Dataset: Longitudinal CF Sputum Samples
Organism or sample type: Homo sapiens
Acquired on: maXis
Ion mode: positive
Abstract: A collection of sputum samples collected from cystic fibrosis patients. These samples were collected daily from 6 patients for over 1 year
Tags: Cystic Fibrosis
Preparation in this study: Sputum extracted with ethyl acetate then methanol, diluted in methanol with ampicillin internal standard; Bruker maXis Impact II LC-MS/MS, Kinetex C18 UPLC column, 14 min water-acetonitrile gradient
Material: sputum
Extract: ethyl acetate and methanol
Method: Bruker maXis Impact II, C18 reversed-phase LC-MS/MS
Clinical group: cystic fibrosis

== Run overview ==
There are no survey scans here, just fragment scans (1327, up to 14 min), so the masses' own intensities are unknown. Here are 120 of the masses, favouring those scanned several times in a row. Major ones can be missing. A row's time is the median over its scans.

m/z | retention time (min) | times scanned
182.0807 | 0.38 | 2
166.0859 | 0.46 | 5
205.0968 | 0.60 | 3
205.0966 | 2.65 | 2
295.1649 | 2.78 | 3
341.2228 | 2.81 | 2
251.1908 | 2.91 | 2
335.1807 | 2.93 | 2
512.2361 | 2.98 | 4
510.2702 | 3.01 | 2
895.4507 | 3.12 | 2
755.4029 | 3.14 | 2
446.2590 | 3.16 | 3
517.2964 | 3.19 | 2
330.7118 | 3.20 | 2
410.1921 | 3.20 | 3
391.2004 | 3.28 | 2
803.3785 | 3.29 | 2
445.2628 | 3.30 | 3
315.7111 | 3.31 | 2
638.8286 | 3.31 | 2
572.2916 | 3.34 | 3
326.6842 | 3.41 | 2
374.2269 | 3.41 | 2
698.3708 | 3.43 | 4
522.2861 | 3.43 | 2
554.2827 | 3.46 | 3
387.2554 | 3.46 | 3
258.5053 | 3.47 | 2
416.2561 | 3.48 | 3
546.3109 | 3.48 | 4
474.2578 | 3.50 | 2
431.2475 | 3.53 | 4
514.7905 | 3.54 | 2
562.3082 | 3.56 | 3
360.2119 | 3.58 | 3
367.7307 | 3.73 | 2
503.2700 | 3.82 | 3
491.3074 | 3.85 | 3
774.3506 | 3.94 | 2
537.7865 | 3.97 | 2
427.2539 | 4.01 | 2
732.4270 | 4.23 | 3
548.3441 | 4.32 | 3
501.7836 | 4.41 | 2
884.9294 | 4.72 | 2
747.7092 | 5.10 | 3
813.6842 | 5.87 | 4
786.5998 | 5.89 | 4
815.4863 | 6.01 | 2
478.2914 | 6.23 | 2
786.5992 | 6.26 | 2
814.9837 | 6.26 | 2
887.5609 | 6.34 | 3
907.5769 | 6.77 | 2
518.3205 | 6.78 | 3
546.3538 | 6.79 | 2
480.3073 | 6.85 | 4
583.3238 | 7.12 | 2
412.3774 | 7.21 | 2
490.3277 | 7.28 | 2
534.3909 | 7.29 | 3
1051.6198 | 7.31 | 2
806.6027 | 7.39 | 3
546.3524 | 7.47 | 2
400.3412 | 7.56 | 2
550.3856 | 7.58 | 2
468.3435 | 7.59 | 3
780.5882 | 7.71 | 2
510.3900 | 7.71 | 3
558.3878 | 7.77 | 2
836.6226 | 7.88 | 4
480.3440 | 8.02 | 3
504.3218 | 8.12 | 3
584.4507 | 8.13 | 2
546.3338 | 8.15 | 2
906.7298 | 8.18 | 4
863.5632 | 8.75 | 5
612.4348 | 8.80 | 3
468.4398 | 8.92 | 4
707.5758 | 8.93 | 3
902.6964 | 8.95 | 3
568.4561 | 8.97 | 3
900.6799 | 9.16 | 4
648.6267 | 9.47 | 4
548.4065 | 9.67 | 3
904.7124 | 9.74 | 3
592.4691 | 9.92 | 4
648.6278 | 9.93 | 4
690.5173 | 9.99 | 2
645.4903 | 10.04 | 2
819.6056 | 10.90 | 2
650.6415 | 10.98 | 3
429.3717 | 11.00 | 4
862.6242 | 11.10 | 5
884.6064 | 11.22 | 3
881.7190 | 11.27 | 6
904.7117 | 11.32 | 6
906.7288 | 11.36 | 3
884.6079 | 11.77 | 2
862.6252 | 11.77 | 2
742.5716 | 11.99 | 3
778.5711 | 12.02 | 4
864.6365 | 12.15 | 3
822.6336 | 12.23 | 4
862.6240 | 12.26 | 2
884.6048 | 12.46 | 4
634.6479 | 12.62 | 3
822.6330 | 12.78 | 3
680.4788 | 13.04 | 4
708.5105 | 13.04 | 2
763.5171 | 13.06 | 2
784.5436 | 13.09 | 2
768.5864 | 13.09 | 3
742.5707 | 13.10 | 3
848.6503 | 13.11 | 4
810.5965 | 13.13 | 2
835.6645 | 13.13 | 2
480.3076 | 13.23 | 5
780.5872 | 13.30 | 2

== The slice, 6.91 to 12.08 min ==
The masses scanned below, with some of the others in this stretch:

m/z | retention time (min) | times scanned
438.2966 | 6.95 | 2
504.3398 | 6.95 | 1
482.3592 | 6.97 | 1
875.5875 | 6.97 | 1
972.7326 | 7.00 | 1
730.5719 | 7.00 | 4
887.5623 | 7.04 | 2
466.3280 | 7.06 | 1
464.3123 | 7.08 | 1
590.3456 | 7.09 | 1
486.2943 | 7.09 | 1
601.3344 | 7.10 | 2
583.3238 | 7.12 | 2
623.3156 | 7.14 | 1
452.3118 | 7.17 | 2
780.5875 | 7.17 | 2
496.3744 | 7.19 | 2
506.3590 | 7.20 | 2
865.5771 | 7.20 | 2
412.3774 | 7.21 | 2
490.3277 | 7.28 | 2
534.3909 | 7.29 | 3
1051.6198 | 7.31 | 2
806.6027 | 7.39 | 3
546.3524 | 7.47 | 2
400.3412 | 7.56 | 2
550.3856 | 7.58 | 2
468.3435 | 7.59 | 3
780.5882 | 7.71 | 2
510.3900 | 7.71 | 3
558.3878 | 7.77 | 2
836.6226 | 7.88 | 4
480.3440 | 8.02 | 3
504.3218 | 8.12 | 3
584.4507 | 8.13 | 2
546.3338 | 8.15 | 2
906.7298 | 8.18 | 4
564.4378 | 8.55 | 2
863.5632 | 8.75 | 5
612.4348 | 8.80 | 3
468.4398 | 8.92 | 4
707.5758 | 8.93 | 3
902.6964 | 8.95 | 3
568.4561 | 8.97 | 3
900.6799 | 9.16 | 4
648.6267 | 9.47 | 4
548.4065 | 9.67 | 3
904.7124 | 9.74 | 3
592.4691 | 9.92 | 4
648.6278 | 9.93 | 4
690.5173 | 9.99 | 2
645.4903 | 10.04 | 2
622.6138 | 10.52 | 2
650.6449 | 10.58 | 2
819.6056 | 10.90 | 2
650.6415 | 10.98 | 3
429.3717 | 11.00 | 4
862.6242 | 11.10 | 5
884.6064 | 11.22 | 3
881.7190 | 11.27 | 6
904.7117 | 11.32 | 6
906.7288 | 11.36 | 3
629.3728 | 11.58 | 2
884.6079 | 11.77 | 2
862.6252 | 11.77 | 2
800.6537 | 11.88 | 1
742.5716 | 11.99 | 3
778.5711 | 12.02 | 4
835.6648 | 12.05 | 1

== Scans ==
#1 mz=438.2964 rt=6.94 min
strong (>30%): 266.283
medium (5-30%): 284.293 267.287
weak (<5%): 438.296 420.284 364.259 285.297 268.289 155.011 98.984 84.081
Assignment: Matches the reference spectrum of LPE O-16:1: C21H44NO6P, ion [M+H]+.

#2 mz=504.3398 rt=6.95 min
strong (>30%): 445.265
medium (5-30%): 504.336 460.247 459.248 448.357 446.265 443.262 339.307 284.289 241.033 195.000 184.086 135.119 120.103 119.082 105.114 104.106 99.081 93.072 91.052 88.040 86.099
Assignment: Ion formula probably C24H52NNaO6P+.

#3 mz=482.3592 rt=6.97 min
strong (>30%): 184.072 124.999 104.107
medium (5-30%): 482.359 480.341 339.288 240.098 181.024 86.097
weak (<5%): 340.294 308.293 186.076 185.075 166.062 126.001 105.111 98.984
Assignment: [M+H]+ of C24H52NO6P. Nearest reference: LPC O-16:0; the fit is partial. The spectrum gives chain length, not branching or attachment site.

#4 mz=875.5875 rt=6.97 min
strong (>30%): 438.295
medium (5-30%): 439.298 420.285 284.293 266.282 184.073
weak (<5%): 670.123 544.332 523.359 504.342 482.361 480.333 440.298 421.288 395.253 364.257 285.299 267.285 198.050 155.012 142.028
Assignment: Elutes with scan 1, and the two masses fit one molecule, C21H44NO6P, as [M+H]+ there and [2M+H]+ here. The ion is then C42H89N2O12P2+.

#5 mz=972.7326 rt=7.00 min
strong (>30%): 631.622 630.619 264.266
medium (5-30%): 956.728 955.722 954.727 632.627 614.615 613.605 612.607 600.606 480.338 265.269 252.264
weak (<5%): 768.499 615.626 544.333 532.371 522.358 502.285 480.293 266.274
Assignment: The ion is C54H102NO13+. This scan alone may not settle the call.

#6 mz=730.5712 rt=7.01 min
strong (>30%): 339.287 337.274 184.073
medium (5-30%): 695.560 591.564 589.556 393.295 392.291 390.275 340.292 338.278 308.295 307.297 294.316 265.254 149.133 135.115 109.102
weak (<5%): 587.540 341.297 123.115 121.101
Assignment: The ion is C41H81NO7P+. This scan alone may not settle the call.

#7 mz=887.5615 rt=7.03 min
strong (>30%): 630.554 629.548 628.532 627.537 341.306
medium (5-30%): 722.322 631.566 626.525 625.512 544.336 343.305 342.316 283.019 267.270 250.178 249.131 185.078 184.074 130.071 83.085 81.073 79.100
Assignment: Ion formula probably C47H84O13P+. (p = 0.83) Likely class: Glycerophospholipids. This scan alone may not settle the call.

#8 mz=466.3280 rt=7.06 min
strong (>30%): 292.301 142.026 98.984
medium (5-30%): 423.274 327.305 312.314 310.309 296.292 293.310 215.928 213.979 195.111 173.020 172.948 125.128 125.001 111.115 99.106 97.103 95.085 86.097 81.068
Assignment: C23H49NO6P+; most likely C23H48NO6P as [M+H]+. No structure assigned. (p = 0.77)

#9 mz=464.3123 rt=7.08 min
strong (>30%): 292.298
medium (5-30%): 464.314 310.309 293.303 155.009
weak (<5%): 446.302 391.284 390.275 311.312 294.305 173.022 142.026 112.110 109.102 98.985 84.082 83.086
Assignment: [M+H]+ of LPE O-18:2, C23H46NO6P; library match, given at the level the spectrum supports. Belongs to ether lysophosphatidylethanolamine.

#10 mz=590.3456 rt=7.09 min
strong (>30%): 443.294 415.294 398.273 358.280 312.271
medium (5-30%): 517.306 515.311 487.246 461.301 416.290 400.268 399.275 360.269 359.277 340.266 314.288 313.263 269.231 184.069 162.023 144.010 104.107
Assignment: C28H52N3O8S+; most likely C28H51N3O8S as [M+H]+. No structure assigned. (p = 0.89)

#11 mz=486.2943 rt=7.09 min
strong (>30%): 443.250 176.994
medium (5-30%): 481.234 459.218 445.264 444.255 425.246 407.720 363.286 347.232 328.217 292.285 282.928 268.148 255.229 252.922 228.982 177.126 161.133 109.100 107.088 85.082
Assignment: Comes out with scan 9, and together they fit one molecule, C23H46NO6P, as [M+H]+ there and [M+Na]+ here. The ion is then C23H46NNaO6P+.

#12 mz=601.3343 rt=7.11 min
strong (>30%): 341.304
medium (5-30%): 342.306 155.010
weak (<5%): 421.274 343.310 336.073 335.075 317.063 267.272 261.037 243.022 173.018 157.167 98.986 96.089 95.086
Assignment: A weak lead: LPI 18:0, C27H53O12P, [M+H]+. (p = 0.70)

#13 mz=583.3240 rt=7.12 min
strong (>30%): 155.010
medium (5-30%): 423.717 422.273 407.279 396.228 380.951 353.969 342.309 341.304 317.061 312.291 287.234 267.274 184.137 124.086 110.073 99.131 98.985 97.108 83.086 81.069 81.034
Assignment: Ion formula probably C27H52O11P+. This scan alone may not settle the call. (p = 0.76)

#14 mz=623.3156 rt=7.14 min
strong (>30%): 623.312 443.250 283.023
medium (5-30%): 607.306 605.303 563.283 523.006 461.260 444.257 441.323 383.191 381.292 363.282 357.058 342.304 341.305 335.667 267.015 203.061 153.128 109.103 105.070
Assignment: Elutes with scan 12, and together they fit one molecule, C27H53O12P, as [M+H]+ there and [M+Na]+ here. That would make the ion C27H53NaO12P+.

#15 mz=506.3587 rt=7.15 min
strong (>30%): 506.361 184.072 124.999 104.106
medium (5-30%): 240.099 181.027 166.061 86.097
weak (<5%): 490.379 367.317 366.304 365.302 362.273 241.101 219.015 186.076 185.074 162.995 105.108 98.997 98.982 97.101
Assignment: A weak lead: LPC O-18:2, C26H52NO6P, [M+H]+. (p = 0.51)

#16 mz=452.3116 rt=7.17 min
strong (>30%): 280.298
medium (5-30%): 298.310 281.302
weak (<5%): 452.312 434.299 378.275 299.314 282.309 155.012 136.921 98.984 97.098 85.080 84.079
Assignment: A weak lead: LPE O-17:1, C22H46NO6P, [M+H]+. (p = 0.63)

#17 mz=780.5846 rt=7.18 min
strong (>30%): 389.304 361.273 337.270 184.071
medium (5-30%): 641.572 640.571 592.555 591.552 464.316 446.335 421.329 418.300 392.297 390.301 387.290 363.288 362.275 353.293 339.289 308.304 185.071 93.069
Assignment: Ion formula probably C45H83NO7P+. This scan alone may not settle the call.

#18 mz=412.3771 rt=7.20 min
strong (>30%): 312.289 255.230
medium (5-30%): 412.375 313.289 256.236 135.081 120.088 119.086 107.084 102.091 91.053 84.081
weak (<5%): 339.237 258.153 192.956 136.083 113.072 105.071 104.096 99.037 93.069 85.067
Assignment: Ion formula probably C25H50NO3+. This scan alone may not settle the call. (p = 0.84)

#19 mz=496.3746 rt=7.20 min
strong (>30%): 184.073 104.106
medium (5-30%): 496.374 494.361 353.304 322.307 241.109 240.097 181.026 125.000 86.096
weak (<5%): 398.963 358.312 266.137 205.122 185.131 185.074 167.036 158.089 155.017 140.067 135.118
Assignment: Probably LPC O-17:0, C25H54NO6P, as [M+H]+. (p = 0.72)

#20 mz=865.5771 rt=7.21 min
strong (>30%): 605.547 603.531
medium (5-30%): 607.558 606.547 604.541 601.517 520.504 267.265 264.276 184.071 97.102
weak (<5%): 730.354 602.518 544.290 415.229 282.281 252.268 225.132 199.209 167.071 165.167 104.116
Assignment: C45H86O13P+; most likely C45H85O13P as [M+H]+. No structure assigned. (p = 0.78) Likely class: Glycerophospholipids.

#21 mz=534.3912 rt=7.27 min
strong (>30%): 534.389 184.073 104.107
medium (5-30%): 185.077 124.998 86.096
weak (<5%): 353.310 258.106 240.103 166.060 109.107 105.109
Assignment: C28H57NO6P+; most likely C28H56NO6P as [M+H]+. No structure assigned. (p = 0.96) Likely class: Glycerophospholipids.

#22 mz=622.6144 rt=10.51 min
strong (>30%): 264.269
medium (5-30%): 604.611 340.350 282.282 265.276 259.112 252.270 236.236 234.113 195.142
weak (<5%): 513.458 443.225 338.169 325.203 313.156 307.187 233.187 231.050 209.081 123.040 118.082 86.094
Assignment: The ion is C40H80NO3+. This scan alone may not settle the call.

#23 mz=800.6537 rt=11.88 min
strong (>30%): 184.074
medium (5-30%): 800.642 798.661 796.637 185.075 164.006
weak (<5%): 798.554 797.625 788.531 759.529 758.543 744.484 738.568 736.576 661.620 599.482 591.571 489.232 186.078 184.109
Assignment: Lipid: PC O-38:2 (C46H90NO7P, [M+H]+).

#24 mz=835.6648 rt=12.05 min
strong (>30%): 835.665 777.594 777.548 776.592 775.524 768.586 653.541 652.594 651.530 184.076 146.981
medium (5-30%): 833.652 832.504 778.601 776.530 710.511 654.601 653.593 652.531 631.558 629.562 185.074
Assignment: Mass differences fit C3H9N to 776.592. C47H93N2NaO6P+; most likely C47H93N2O6P as [M+Na]+. No structure assigned.

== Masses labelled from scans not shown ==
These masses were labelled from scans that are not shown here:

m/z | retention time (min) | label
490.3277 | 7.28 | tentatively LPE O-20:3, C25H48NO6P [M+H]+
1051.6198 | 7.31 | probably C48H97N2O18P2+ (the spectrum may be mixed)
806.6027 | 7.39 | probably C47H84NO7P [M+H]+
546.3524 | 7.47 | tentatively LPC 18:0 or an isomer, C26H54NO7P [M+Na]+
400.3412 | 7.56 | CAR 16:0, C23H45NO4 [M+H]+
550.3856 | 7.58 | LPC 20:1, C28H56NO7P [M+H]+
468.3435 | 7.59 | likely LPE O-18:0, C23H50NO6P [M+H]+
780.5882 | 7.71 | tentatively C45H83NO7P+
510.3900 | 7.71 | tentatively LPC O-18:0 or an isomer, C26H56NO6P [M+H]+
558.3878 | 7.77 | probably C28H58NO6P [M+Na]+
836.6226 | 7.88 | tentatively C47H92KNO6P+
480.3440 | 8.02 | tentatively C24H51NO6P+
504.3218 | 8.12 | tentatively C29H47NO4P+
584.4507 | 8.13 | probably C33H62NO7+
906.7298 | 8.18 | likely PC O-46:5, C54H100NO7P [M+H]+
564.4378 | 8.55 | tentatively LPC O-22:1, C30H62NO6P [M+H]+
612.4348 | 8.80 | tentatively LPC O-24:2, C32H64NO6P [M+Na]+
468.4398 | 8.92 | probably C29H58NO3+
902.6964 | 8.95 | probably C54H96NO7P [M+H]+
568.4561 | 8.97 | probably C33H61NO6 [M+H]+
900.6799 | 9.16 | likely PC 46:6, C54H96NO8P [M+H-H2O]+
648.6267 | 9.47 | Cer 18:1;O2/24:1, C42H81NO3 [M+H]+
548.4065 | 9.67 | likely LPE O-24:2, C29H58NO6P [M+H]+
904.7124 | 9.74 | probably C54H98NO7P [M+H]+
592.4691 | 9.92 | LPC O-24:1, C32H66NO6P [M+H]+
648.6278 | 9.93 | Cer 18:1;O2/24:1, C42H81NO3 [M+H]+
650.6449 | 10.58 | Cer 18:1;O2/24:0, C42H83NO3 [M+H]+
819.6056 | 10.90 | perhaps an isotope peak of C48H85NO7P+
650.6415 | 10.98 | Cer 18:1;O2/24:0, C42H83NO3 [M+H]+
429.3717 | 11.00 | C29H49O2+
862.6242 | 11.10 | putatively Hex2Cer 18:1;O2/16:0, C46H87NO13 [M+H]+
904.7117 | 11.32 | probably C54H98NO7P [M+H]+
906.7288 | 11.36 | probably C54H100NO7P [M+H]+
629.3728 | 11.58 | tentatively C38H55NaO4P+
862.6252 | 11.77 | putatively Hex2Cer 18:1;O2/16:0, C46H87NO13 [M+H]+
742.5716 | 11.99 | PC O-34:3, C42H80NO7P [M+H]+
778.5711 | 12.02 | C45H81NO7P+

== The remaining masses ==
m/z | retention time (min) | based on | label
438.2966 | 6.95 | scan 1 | putatively LPE O-16:1, C21H44NO6P [M+H]+
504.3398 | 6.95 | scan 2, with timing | probably [M+Na]+ of the molecule that gives 482.3592 (tentatively LPC O-16:0 or an isomer)
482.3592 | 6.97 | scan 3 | tentatively LPC O-16:0 or an isomer, C24H52NO6P [M+H]+
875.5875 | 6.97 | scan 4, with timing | probably [2M+H]+ of the molecule that gives 438.2966 (putatively LPE O-16:1)
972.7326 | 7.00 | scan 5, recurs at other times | probably C54H102NO13+ (perhaps background, or a peak's tail)
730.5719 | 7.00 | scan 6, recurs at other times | probably C41H81NO7P+ (perhaps background, or a peak's tail)
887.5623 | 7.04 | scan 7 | tentatively C47H84O13P+
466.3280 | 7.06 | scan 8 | probably C23H48NO6P [M+H]+
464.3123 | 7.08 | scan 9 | putatively LPE O-18:2, C23H46NO6P [M+H]+
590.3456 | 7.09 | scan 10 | probably C28H51N3O8S [M+H]+
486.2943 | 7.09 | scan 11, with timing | probably [M+Na]+ of the molecule that gives 464.3123 (putatively LPE O-18:2)
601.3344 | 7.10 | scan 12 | tentatively LPI 18:0, C27H53O12P [M+H]+
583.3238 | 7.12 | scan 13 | tentatively C27H52O11P+
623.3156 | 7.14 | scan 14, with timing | probably [M+Na]+ of the molecule that gives 601.3344 (tentatively LPI 18:0)
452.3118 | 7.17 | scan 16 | tentatively LPE O-17:1, C22H46NO6P [M+H]+
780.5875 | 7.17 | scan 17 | tentatively C45H83NO7P+
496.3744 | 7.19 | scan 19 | likely LPC O-17:0, C25H54NO6P [M+H]+
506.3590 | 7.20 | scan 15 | tentatively LPC O-18:2, C26H52NO6P [M+H]+
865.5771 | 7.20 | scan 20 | probably C45H85O13P [M+H]+
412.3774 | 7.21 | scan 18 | tentatively C25H50NO3+
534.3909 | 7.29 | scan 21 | probably C28H56NO6P [M+H]+
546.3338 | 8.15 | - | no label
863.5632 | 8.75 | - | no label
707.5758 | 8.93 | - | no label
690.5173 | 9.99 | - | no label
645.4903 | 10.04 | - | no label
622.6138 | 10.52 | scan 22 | probably C40H80NO3+
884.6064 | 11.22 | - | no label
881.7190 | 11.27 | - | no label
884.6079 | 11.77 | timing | probably [M+Na]+ of the molecule that gives 862.6252 (putatively Hex2Cer 18:1;O2/16:0)
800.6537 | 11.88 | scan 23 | PC O-38:2, C46H90NO7P [M+H]+
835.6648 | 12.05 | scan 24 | probably C47H93N2O6P [M+Na]+

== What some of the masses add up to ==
- At 6.95 min, 2 masses probably come from one molecule, putatively LPE O-16:1 (C21H44NO6P): 438.2966 [M+H]+ and 875.5875 [2M+H]+.
- At 6.97 min, 2 masses probably come from one molecule, tentatively LPC O-16:0 or an isomer (C24H52NO6P): 482.3592 [M+H]+ and 504.3398 [M+Na]+.
- At 7.08 min, 2 masses probably come from one molecule, putatively LPE O-18:2 (C23H46NO6P): 464.3123 [M+H]+ and 486.2943 [M+Na]+.
- At 7.10 min, 2 masses probably come from one molecule, tentatively LPI 18:0 (C27H53O12P): 601.3344 [M+H]+ and 623.3156 [M+Na]+.
- At 11.77 min, 2 masses probably come from one molecule, putatively Hex2Cer 18:1;O2/16:0 (C46H87NO13): 862.6252 [M+H]+ and 884.6079 [M+Na]+.